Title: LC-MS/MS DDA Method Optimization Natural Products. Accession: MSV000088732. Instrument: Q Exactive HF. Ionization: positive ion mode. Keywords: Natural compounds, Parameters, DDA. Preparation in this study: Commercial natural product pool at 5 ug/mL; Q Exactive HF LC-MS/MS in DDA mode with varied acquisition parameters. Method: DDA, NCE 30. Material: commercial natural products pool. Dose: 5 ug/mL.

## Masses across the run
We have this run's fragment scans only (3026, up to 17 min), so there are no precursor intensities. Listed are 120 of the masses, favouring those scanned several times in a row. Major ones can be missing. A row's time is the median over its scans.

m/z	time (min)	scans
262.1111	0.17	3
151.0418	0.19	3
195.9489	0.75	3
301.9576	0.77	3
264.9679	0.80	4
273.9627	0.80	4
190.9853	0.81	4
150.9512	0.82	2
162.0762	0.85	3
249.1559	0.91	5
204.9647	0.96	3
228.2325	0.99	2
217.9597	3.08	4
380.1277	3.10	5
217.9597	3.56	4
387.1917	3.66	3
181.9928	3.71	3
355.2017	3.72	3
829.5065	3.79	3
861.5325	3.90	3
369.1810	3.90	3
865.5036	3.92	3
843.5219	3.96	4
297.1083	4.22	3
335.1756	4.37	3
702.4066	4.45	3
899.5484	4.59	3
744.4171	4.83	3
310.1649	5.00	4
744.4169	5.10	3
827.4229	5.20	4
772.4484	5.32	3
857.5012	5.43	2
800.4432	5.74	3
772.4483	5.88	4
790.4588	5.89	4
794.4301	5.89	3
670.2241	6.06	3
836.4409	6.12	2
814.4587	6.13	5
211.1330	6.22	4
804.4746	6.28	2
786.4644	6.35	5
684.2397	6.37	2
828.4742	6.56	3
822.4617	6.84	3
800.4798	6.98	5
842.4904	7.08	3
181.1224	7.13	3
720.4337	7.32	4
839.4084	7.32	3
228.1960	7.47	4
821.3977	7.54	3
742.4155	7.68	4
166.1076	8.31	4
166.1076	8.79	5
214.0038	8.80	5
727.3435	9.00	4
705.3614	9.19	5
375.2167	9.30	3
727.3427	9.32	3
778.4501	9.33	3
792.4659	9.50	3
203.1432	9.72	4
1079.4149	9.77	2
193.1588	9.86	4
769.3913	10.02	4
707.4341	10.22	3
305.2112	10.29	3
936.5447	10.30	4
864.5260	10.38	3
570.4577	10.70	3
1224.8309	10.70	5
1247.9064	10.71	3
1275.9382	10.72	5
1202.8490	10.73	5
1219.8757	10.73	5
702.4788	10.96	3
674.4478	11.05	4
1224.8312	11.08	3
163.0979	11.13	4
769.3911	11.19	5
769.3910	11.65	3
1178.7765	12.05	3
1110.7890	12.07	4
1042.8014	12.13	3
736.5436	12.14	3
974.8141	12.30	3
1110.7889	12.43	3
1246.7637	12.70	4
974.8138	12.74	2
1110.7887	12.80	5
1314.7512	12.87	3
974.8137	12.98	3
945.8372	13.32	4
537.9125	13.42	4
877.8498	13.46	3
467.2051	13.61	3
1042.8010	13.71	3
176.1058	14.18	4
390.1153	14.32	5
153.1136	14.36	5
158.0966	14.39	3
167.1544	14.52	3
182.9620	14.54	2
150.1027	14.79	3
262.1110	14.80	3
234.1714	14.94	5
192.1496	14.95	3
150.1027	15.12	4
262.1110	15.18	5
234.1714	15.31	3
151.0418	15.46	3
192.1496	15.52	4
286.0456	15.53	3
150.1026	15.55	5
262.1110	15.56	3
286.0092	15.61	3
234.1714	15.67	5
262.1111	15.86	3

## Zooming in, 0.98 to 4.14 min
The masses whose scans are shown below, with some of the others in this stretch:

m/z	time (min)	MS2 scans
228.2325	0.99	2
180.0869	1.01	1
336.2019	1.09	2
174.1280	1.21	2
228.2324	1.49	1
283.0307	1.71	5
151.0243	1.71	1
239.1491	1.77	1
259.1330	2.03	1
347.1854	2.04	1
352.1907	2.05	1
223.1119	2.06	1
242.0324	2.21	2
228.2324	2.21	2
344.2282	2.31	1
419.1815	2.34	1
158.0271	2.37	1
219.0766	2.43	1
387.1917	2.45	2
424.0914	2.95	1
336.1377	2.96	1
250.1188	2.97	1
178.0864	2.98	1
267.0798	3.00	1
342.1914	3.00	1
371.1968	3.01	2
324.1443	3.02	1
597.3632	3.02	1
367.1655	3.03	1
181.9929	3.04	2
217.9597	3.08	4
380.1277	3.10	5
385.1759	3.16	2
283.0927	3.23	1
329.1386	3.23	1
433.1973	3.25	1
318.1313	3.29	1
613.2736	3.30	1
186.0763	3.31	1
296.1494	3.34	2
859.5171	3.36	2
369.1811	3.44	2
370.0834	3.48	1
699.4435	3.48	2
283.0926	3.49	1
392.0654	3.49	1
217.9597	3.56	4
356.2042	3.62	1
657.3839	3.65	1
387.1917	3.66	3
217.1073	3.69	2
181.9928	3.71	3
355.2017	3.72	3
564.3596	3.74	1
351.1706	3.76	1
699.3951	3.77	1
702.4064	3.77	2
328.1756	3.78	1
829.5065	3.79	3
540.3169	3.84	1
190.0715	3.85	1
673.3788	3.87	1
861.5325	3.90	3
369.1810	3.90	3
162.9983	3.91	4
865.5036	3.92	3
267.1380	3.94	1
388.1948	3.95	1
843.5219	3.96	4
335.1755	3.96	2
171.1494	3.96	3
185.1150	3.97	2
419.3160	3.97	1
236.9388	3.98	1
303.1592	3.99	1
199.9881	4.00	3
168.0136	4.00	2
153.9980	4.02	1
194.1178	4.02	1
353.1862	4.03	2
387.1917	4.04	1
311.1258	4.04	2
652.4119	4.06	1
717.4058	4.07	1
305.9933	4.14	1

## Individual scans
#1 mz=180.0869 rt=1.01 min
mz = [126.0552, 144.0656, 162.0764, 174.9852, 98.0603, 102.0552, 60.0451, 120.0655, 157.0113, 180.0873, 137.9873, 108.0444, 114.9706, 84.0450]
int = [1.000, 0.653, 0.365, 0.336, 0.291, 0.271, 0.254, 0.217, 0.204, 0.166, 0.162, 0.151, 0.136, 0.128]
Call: Likely formula C6H13NO5 ([M+H]+, ion C6H14NO5+). Estimated probability 0.98.
Peaks:
- 180.0873: precursor
- 162.0764: C6H12NO4+ (loss of H2O)
- 144.0656: C6H10NO3+ (loss of 2 H2O)
- 126.0552: C6H8NO2+ (loss of 3 H2O)
- 120.0655: C4H10NO3+ (loss of C2H4O2)
- 108.0444: C6H6NO+
- 102.0552: C4H8NO2+ (loss of C2H6O3)
- 98.0603: C5H8NO+
- 84.0450: C4H6NO+
- 60.0451: C2H6NO+ (loss of C4H8O4)
Candidates for C6H13NO5 [M+H]+, with the chance of each:
- azepane-2,3,4,5,6-pentol, OC1CNC(O)C(O)C(O)C1O 0.06
- Nojirimycin, OCC1NC(O)C(O)C(O)C1O 0.04
- 5-[(1S)-1,2-dihydroxyethyl]pyrrolidine-2,3,4-triol, OCC(O)C1NC(O)C(O)C1O 0.04
- not listed 0.86

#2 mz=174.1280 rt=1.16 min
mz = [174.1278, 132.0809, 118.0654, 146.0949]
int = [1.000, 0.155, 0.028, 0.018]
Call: Likely formula C12H15N ([M+H]+, ion C12H16N+). Estimated probability 0.98.
Peaks:
- 174.1278: precursor
- 132.0809: C9H10N+ (loss of C3H6)
- 118.0654: C8H8N+ (loss of C4H8)
Candidates for C12H15N [M+H]+, with the chance of each:
- 2,2,4-Trimethyl-1,2-dihydroquinoline, CC1=CC(C)(C)Nc2ccccc21 0.47
- not listed 0.53

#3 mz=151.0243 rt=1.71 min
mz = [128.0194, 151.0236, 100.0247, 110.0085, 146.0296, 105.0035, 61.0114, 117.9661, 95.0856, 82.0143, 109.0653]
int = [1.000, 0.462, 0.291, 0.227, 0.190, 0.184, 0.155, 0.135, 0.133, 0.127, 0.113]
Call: Not annotated.

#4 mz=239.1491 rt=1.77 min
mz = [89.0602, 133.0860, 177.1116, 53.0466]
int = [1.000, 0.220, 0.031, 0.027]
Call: [M+H]+ of C10H22O6; best candidate, uncertain: pentaethylene glycol, OCCOCCOCCOCCOCCO. Estimated probability 0.58.
Peaks:
- 133.0860: C6H13O3+ (loss of C4H10O3)
- 89.0602: C4H9O2+ (loss of C6H14O4)
Candidates for C10H22O6 [M+H]+, with the chance of each:
- pentaethylene glycol, OCCOCCOCCOCCOCCO 0.58
- not listed 0.42

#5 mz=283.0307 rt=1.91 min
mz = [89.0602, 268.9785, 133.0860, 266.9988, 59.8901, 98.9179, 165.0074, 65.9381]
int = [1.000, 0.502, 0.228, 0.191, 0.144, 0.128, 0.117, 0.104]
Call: Likely inorganic or metal-containing ion. This scan alone may not settle the call. Estimated probability 0.78.

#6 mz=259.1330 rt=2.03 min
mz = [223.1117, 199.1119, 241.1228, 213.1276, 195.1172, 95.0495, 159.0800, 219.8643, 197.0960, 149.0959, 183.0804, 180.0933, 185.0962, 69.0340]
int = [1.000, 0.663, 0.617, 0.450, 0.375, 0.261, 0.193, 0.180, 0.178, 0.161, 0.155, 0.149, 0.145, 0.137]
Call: Composition C16H19O3+; not identified further. Estimated probability 1.00.
Peaks:
- 241.1228: C16H17O2+ (loss of H2O)
- 223.1117: C16H15O+ (loss of 2 H2O)
- 213.1276: C15H17O+ (loss of CH2O2)
- 199.1119: C14H15O+ (loss of C2H4O2)
- 197.0960: C14H13O+ (loss of C2H6O2)
- 195.1172: C15H15+ (loss of CH2O2 + H2O)
- 185.0962: C13H13O+ (loss of C3H6O2)
- 183.0804: C13H11O+ (loss of C3H8O2)
- 180.0933: C14H12+•
- 159.0800: C11H11O+ (loss of C5H8O2)
- 149.0959: C10H13O+ (loss of C6H6O2)
- 95.0495: C6H7O+ (loss of C10H12O2)
- 69.0340: C4H5O+ (loss of C12H14O2)

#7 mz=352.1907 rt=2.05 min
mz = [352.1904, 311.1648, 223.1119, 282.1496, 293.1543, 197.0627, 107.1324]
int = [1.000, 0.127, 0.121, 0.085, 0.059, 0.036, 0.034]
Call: Best ion formula, uncertain: C22H26NO3+. Estimated probability 0.78.
Peaks:
- 352.1904: precursor
- 311.1648: C20H23O3+ (loss of C2H3N)
- 293.1543: C20H21O2+ (loss of C2H5NO)
- 282.1496: C18H20NO2+ (loss of C4H6O)
- 223.1119: C16H15O+ (loss of C6H11NO2)

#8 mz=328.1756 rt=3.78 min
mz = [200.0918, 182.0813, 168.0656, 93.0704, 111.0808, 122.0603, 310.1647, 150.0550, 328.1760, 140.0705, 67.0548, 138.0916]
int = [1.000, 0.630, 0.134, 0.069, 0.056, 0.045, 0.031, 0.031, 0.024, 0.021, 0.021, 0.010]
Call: [M+H]+ of C16H25NO6; best candidate, uncertain: COC(=O)C1(C(O)C2C=CCCC2)NC(=O)C(CCO)C1(C)O. Estimated probability 0.53. Likely class: Carboxylic acids and derivatives.
Peaks:
- 328.1760: precursor
- 200.0918: C9H14NO4+ (loss of C7H12O2)
- 182.0813: C9H12NO3+ (loss of C7H14O3)
- 168.0656: C8H10NO3+ (loss of C8H16O3)
- 122.0603: C7H8NO+
- 111.0808: C7H11O+
- 93.0704: C7H9+
Candidates for C16H25NO6 [M+H]+, with the chance of each:
- COC(=O)C1(C(O)C2C=CCCC2)NC(=O)C(CCO)C1(C)O 0.53
- not listed 0.47

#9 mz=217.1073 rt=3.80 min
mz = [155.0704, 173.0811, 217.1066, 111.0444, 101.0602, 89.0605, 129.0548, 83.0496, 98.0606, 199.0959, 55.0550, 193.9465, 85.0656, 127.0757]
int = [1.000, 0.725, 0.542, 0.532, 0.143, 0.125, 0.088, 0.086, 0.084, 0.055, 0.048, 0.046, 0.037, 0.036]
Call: Composition C10H17O5+; not identified further. Estimated probability 0.99.
Peaks:
- 217.1066: precursor
- 199.0959: C10H15O4+ (loss of H2O)
- 173.0811: C8H13O4+ (loss of C2H4O)
- 155.0704: C8H11O3+ (loss of C2H6O2)
- 129.0548: C6H9O3+ (loss of C4H8O2)
- 111.0444: C6H7O2+ (loss of C4H10O3)
- 101.0602: C5H9O2+ (loss of C5H8O3)
- 89.0605: C4H9O2+ (loss of C6H8O3)
- 83.0496: C5H7O+ (loss of C5H10O4)
- 55.0550: C4H7+ (loss of C6H10O5)

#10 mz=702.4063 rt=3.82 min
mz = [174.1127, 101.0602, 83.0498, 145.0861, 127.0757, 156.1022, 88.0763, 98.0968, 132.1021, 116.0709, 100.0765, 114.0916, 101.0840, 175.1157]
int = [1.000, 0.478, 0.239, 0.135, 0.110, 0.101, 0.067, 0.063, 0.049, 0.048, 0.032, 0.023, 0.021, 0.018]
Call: [M+H]+ of C35H59NO13, probably Turimycin, COC1C(O)CC(=O)OC(C)CC=CC=CC(O)C(C)CC(CC=O)C1OC1OC(C)C(OC2CC(C)(O)C(O)C(C)O2)C(N(C)C)C1O. Estimated probability 0.78.
Peaks:
- 174.1127: C8H16NO3+
- 156.1022: C8H14NO2+
- 145.0861: C7H13O3+
- 132.1021: C6H14NO2+
- 127.0757: C7H11O2+
- 116.0709: C5H10NO2+
- 101.0602: C5H9O2+
- 98.0968: C6H12N+
- 88.0763: C4H10NO+
- 83.0498: C5H7O+
Candidates for C35H59NO13 [M+H]+, with the chance of each:
- Turimycin, COC1C(O)CC(=O)OC(C)CC=CC=CC(O)C(C)CC(CC=O)C1OC1OC(C)C(OC2CC(C)(O)C(O)C(C)O2)C(N(C)C)C1O 0.78
- not listed 0.22

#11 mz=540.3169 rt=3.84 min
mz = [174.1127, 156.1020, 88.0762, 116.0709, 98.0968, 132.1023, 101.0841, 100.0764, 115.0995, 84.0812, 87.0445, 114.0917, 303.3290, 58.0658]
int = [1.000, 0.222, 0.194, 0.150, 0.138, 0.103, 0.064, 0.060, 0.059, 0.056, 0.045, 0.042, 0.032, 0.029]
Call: Likely formula C28H45NO9 ([M+H]+, ion C28H46NO9+). Estimated probability 0.85.
Peaks:
- 174.1127: C8H16NO3+
- 156.1020: C8H14NO2+
- 132.1023: C6H14NO2+
- 116.0709: C5H10NO2+
- 114.0917: C6H12NO+
- 100.0764: C5H10NO+
- 98.0968: C6H12N+
- 88.0762: C4H10NO+
- 87.0445: C4H7O2+
- 84.0812: C5H10N+
Candidates for C28H45NO9 [M+H]+, with the chance of each:
- COC1C=CC(=O)OC(C)CC=CC=CC(O)C(C)CC(CC=O)C1OC1OC(C)C(O)C(N(C)C)C1O 0.16
- not listed 0.84

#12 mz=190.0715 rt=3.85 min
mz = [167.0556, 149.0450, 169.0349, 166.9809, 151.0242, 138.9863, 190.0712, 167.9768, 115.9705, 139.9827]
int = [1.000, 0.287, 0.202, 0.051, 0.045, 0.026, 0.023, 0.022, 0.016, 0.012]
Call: Likely siloxane background ion. Estimated probability 0.95.

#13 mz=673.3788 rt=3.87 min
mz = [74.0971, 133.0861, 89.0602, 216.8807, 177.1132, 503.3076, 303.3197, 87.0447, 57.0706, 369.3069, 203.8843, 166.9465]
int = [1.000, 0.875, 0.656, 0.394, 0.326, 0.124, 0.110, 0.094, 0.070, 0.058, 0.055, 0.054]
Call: Low-mass fragments fit 133.0861 C6H13O3+, 89.0602 C4H9O2+. Commonly read as 133.0861 (polyethylene glycol unit), 89.0602 (polyethylene glycol unit), though other structures fit.

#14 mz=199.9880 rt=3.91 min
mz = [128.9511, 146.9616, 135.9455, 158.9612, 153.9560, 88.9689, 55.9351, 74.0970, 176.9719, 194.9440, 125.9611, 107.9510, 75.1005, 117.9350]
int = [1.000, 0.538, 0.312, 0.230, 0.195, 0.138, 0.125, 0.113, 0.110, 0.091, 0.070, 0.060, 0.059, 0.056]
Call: Likely inorganic or metal-containing ion. Estimated probability 0.80.

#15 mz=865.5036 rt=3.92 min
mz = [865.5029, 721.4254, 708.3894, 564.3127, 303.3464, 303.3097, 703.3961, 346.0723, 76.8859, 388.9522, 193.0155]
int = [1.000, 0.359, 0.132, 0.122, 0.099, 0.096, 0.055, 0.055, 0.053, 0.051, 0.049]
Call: Spiramycin, COC1C(O)CC(=O)OC(C)CC=CC=CC(OC2CCC(N(C)C)C(C)O2)C(C)CC(CC=O)C1OC1OC(C)C(OC2CC(C)(O)C(O)C(C)O2)C(N(C)C)C1O or a close isomer (C43H74N2O14, [M+Na]+). Estimated probability 0.93. Likely class: Organooxygen compounds. This scan alone may not settle the call.
Peaks:
- 865.5029: precursor
- 721.4254: C36H62N2NaO11+ (loss of C7H12O3)
- 346.0723: C20H12NO5+
Candidates for C43H74N2O14 [M+Na]+, with the chance of each:
- Spiramycin, COC1C(O)CC(=O)OC(C)CC=CC=CC(OC2CCC(N(C)C)C(C)O2)C(C)CC(CC=O)C1OC1OC(C)C(OC2CC(C)(O)C(O)C(C)O2)C(N(C)C)C1O 0.30
- COC1C(O)CC(=O)OC(C)CC=CC=CC(OC2CCC(N(C)C)C(O)O2)C(C)CC(CC=O)C1OC1OC(C)C(OC2CC(C)(C)C(O)C(C)O2)C(N(C)C)C1O 0.03
- not listed 0.67

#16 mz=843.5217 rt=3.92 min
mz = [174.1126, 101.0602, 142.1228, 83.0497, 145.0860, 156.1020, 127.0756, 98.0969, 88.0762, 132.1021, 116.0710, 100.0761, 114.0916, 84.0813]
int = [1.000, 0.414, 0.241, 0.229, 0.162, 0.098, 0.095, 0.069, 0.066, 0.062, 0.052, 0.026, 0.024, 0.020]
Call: Comes out with scan 15, and the two masses fit one molecule, C43H74N2O14, as [M+Na]+ there and [M+H]+ here. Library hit: Spiramycin; C43H74N2O14; [M+H]+; COC1C(O)CC(=O)OC(C)CC=CC=CC(OC2CCC(N(C)C)C(C)O2)C(C)CC(CC=O)C1OC1OC(C)C(OC2CC(C)(O)C(O)C(C)O2)C(N(C)C)C1O.
Peaks:
- 174.1126: C8H16NO3+
- 156.1020: C8H14NO2+
- 145.0860: C7H13O3+
- 142.1228: C8H16NO+
- 132.1021: C6H14NO2+
- 127.0756: C7H11O2+
- 116.0710: C5H10NO2+
- 114.0916: C6H12NO+
- 101.0602: C5H9O2+
- 100.0761: C5H10NO+
- 98.0969: C6H12N+
- 88.0762: C4H10NO+
- 84.0813: C5H10N+
- 83.0497: C5H7O+

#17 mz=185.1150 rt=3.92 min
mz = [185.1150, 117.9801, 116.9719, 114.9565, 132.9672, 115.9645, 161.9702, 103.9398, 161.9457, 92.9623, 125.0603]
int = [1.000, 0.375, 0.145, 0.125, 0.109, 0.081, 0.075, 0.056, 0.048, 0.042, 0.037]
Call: Likely inorganic or metal-containing ion. Estimated probability 0.80.

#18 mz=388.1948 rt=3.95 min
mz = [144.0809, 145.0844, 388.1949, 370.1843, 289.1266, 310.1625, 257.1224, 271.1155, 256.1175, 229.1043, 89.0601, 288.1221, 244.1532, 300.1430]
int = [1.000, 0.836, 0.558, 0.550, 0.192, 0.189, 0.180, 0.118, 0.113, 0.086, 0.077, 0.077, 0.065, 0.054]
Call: Best ion formula, uncertain: C21H27N2O5+. What was isolated is the M+1 isotope of that ion.

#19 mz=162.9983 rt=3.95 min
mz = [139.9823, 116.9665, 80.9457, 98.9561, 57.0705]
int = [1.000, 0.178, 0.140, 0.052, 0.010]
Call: Likely inorganic or metal-containing ion. Estimated probability 0.80.

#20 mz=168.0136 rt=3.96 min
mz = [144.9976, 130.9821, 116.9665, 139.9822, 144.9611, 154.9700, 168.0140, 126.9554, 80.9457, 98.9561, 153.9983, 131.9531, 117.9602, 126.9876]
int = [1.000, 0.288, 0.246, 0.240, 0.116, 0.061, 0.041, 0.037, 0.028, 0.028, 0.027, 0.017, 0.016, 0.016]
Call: Likely inorganic or metal-containing ion. Estimated probability 0.80.

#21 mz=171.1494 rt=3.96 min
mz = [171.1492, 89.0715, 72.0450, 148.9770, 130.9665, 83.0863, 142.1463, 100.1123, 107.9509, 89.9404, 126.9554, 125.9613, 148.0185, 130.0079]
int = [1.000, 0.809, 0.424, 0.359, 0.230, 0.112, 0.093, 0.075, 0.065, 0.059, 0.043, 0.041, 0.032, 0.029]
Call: [M+H]+ of C9H18N2O; best candidate, uncertain: 3-Cyclohexyl-1,1-dimethylurea, CN(C)C(=O)NC1CCCCC1. Estimated probability 0.59.
Peaks:
- 171.1492: precursor
- 100.1123: C6H14N+ (loss of C3H5NO)
- 89.0715: C3H9N2O+ (loss of C6H10)
- 83.0863: C6H11+ (loss of C3H8N2O)
- 72.0450: C3H6NO+ (loss of C6H13N)
Candidates for C9H18N2O [M+H]+, with the chance of each:
- 3-Cyclohexyl-1,1-dimethylurea, CN(C)C(=O)NC1CCCCC1 0.59
- not listed 0.41

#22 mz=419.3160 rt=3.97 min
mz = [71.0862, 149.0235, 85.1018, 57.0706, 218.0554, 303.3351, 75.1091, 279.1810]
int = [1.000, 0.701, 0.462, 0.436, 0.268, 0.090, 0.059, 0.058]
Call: Likely formula C26H42O4 ([M+H]+, ion C26H43O4+). Estimated probability 0.96.
Peaks:
- 149.0235: C8H5O3+
- 85.1018: C6H13+
- 71.0862: C5H11+
- 57.0706: C4H9+

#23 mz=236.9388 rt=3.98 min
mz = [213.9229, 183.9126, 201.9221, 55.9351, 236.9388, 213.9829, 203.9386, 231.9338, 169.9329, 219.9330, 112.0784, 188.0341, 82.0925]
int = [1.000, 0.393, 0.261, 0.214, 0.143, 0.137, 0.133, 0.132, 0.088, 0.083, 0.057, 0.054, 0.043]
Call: Likely inorganic or metal-containing ion. Estimated probability 0.80.

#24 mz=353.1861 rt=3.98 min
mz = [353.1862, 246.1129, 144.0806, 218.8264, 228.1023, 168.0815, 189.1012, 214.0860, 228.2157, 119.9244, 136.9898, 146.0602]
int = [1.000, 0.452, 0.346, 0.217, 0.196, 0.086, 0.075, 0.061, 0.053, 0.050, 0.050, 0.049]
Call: Likely formula C21H24N2O3 ([M+H]+, ion C21H25N2O3+). Estimated probability 0.86.
Peaks:
- 353.1862: precursor
- 246.1129: C14H16NO3+ (loss of C7H9N)
- 228.1023: C14H14NO2+ (loss of C7H11NO)
- 214.0860: C13H12NO2+ (loss of C8H13NO)
- 168.0815: C12H10N+ (loss of C9H15NO3)
- 146.0602: C9H8NO+
- 144.0806: C10H10N+
Candidates for C21H24N2O3 [M+H]+, with the chance of each:
- CCC12CC(C(=O)OC)C3=Nc4ccccc4C34CCN(CC3OC31)C42 0.09
- COC(=O)C12COC(C)C3=CCCN(CCc4c1[nH]c1ccccc41)C32 0.08
- CCC12CN3CCc4c([nH]c5ccccc45)C(C(=O)OC)(C1)C3C1OC12 0.04
- not listed 0.79

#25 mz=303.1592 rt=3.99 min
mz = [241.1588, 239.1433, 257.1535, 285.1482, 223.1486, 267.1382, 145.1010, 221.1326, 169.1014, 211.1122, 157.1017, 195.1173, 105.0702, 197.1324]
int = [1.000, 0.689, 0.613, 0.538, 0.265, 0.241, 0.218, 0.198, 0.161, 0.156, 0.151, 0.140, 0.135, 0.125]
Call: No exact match. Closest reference: 11a-Hydroxy-4,4,9-trimethyl-9-vinyl-1,2,3,4,9,10,11,11a-octahydrodibenzo[c,e]oxepine-5,7-dione, C=CC1(C)C=C2C(=O)OC(=O)C3=C(CCCC3(C)C)C2(O)CC1 ([M+H]+ 317.1747), shifted by -14.0157 (-CH2). Formula C18H22O4, [M+H]+. Treat the relationship as a lead only.
Peaks:
- 285.1482: C18H21O3+ (loss of H2O)
- 267.1382: C18H19O2+ (loss of 2 H2O)
- 257.1535: C17H21O2+ (loss of CH2O2)
- 241.1588: C17H21O+ (loss of CH2O3)
- 239.1433: C17H19O+ (loss of CH2O2 + H2O)
- 223.1486: C17H19+ (loss of CH4O4)
- 221.1326: C17H17+
- 211.1122: C15H15O+ (loss of C3H8O3)
- 197.1324: C15H17+ (loss of C3H6O4)
- 195.1173: C15H15+ (loss of C3H8O4)
- 169.1014: C13H13+ (loss of C5H10O4)
- 157.1017: C12H13+ (loss of C6H10O4)
- 145.1010: C11H13+ (loss of C7H10O4)
- 105.0702: C8H9+ (loss of C10H14O4)

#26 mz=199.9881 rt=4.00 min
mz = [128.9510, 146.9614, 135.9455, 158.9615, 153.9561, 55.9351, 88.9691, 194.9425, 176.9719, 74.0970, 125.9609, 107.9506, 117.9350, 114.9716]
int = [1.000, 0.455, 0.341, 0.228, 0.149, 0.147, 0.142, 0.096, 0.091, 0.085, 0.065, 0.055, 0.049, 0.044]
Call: Likely inorganic or metal-containing ion. Estimated probability 0.80.

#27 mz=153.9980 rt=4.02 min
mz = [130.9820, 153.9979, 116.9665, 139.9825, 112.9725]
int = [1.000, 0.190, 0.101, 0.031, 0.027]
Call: Likely inorganic or metal-containing ion. Estimated probability 0.80.

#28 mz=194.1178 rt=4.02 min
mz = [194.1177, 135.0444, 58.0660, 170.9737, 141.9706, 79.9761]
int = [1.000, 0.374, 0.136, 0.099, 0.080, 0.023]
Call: Likely formula C11H15NO2 ([M+H]+, ion C11H16NO2+). This scan alone may not settle the call. Estimated probability 0.90.
Peaks:
- 194.1177: precursor
- 135.0444: C8H7O2+ (loss of C3H9N)
- 58.0660: C3H8N+ (loss of C8H8O2)

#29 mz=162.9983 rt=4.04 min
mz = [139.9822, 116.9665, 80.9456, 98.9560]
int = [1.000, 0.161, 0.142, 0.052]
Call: Likely inorganic or metal-containing ion. Estimated probability 0.80.

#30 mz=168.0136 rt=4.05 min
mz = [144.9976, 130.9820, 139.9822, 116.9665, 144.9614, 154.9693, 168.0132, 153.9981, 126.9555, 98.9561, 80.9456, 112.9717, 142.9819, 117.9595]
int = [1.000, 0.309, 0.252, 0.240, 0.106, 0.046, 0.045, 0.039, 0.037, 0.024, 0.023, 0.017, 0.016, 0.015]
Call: Likely inorganic or metal-containing ion. Estimated probability 0.80.

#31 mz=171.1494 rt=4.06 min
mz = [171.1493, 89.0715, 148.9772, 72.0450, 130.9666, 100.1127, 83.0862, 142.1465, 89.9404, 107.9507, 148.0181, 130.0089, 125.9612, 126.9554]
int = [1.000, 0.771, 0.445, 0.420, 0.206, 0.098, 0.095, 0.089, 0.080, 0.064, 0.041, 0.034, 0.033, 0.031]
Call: [M+H]+ of C9H18N2O; best candidate, uncertain: 3-Cyclohexyl-1,1-dimethylurea, CN(C)C(=O)NC1CCCCC1. Estimated probability 0.59.
Peaks:
- 171.1493: precursor
- 100.1127: C6H14N+ (loss of C3H5NO)
- 89.0715: C3H9N2O+ (loss of C6H10)
- 83.0862: C6H11+ (loss of C3H8N2O)
- 72.0450: C3H6NO+ (loss of C6H13N)
Candidates for C9H18N2O [M+H]+, with the chance of each:
- 3-Cyclohexyl-1,1-dimethylurea, CN(C)C(=O)NC1CCCCC1 0.59
- not listed 0.41

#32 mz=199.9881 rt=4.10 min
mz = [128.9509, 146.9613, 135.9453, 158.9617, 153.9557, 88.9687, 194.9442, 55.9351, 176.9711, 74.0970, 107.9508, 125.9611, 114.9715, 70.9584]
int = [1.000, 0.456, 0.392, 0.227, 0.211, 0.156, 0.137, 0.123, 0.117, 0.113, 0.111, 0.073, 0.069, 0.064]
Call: Likely inorganic or metal-containing ion. Estimated probability 0.80.

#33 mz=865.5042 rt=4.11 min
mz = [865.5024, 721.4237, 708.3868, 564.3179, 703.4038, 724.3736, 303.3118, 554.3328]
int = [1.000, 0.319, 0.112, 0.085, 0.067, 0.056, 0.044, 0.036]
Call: Spiramycin, COC1C(O)CC(=O)OC(C)CC=CC=CC(OC2CCC(N(C)C)C(C)O2)C(C)CC(CC=O)C1OC1OC(C)C(OC2CC(C)(O)C(O)C(C)O2)C(N(C)C)C1O or a close isomer (C43H74N2O14, [M+Na]+). This scan alone may not settle the call. Estimated probability 0.93.
Peaks:
- 865.5024: precursor
- 721.4237: C36H62N2NaO11+ (loss of C7H12O3)
- 564.3179: C30H46NO9+
- 554.3328: C29H48NO9+
Candidates for C43H74N2O14 [M+Na]+, with the chance of each:
- Spiramycin, COC1C(O)CC(=O)OC(C)CC=CC=CC(OC2CCC(N(C)C)C(C)O2)C(C)CC(CC=O)C1OC1OC(C)C(OC2CC(C)(O)C(O)C(C)O2)C(N(C)C)C1O 0.38
- not listed 0.62

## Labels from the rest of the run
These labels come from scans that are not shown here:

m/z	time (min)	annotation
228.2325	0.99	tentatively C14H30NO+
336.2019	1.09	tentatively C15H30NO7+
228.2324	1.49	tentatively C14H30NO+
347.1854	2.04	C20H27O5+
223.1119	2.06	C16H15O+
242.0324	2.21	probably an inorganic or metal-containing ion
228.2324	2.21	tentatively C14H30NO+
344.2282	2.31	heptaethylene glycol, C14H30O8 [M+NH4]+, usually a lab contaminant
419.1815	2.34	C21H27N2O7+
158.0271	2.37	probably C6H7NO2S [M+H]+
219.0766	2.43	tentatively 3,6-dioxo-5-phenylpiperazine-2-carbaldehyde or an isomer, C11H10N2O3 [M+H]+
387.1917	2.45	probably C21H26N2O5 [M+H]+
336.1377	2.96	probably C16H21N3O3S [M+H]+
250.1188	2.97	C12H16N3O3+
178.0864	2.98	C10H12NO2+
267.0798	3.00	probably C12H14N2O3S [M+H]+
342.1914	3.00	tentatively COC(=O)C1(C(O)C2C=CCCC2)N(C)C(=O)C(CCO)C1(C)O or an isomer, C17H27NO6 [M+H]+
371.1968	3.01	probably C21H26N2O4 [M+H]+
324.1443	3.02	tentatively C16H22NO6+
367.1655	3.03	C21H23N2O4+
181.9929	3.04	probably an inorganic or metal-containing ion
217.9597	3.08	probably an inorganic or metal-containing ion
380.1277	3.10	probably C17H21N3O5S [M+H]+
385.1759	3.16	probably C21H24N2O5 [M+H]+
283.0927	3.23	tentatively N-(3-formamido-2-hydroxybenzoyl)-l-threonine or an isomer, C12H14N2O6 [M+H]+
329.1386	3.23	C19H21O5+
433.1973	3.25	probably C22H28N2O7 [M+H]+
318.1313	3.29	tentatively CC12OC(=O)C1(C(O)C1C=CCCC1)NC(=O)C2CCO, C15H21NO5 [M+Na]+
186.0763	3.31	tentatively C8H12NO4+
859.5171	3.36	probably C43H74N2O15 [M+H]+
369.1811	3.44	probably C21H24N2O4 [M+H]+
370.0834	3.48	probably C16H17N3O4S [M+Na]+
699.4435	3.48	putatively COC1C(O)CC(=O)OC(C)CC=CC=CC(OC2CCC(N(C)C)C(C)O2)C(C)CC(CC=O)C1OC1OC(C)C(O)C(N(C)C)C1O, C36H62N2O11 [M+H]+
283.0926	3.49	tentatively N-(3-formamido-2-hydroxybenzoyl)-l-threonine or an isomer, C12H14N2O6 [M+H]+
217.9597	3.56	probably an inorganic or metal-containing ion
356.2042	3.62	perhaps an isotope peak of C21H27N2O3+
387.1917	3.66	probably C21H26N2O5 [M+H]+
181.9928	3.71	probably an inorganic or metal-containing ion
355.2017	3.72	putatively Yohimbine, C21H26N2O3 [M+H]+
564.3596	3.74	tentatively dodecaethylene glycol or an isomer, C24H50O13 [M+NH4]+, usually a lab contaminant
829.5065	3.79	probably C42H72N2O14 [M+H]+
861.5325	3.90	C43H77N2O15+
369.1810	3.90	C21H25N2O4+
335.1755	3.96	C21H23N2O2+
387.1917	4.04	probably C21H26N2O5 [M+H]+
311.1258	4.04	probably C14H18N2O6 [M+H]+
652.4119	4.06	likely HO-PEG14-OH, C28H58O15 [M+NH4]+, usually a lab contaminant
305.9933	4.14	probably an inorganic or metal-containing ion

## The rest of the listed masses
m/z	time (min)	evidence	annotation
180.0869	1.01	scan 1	probably C6H13NO5 [M+H]+
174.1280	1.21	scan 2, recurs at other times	probably C12H15N [M+H]+ (perhaps background, or a peak's tail)
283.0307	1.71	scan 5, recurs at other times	probably an inorganic or metal-containing ion (perhaps background, or a peak's tail)
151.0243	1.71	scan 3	no label
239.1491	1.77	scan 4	tentatively pentaethylene glycol, C10H22O6 [M+H]+, usually a lab contaminant
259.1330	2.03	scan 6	C16H19O3+
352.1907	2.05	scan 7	tentatively C22H26NO3+
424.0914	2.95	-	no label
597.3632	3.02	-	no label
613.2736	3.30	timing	probably [2M+Na]+ of the molecule that gives 318.1313 (tentatively CC12OC(=O)C1(C(O)C1C=CCCC1)NC(=O)C2CCO)
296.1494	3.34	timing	probably [M+H]+ of the molecule that gives 318.1313 (tentatively CC12OC(=O)C1(C(O)C1C=CCCC1)NC(=O)C2CCO)
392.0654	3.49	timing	probably [M+2Na-H]+ of the molecule that gives 370.0834 (C16H17N3O4S)
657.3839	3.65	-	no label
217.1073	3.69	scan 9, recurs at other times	C10H17O5+ (perhaps background, or a peak's tail)
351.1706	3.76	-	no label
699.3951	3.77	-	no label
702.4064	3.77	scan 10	likely Turimycin, C35H59NO13 [M+H]+
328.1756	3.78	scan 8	tentatively COC(=O)C1(C(O)C2C=CCCC2)NC(=O)C(CCO)C1(C)O, C16H25NO6 [M+H]+
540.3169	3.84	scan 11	probably C28H45NO9 [M+H]+
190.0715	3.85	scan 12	probably a siloxane background ion
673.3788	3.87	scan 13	no label
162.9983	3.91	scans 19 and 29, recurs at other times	probably an inorganic or metal-containing ion (perhaps background, or a peak's tail)
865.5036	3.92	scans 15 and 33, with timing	probably [M+Na]+ of the molecule that gives 843.5219 (putatively Spiramycin)
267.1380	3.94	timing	probably [M+H-2H2O]+ of the molecule that gives 303.1592 (C18H22O4)
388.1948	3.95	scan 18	perhaps an isotope peak of C21H27N2O5+
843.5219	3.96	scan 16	putatively Spiramycin, C43H74N2O14 [M+H]+
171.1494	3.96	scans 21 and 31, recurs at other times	tentatively 3-Cyclohexyl-1,1-dimethylurea, C9H18N2O [M+H]+ (perhaps background, or a peak's tail)
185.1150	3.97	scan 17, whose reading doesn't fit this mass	no label
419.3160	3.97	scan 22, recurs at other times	probably C26H42O4 [M+H]+ (perhaps background, or a peak's tail)
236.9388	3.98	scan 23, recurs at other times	probably an inorganic or metal-containing ion (perhaps background, or a peak's tail)
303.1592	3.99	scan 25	probably C18H22O4 [M+H]+
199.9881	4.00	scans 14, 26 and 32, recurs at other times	probably an inorganic or metal-containing ion (perhaps background, or a peak's tail)
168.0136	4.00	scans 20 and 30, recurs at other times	probably an inorganic or metal-containing ion (perhaps background, or a peak's tail)
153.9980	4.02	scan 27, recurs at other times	probably an inorganic or metal-containing ion (perhaps background, or a peak's tail)
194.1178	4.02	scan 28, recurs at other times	probably C11H15NO2 [M+H]+ (perhaps background, or a peak's tail)
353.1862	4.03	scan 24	probably C21H24N2O3 [M+H]+
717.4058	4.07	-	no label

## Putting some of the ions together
- At 3.29 min, 3 masses probably come from one molecule, tentatively CC12OC(=O)C1(C(O)C1C=CCCC1)NC(=O)C2CCO (C15H21NO5): 318.1313 [M+Na]+, 296.1494 [M+H]+ and 613.2736 [2M+Na]+.
- At 3.48 min, 2 masses probably come from one molecule, C16H17N3O4S: 370.0834 [M+Na]+ and 392.0654 [M+2Na-H]+.
- At 3.96 min, 2 masses probably come from one molecule, putatively Spiramycin (C43H74N2O14): 843.5219 [M+H]+ and 865.5036 [M+Na]+.
- At 3.99 min, 2 masses probably come from one molecule, C18H22O4: 303.1592 [M+H]+ and 267.1380 [M+H-2H2O]+.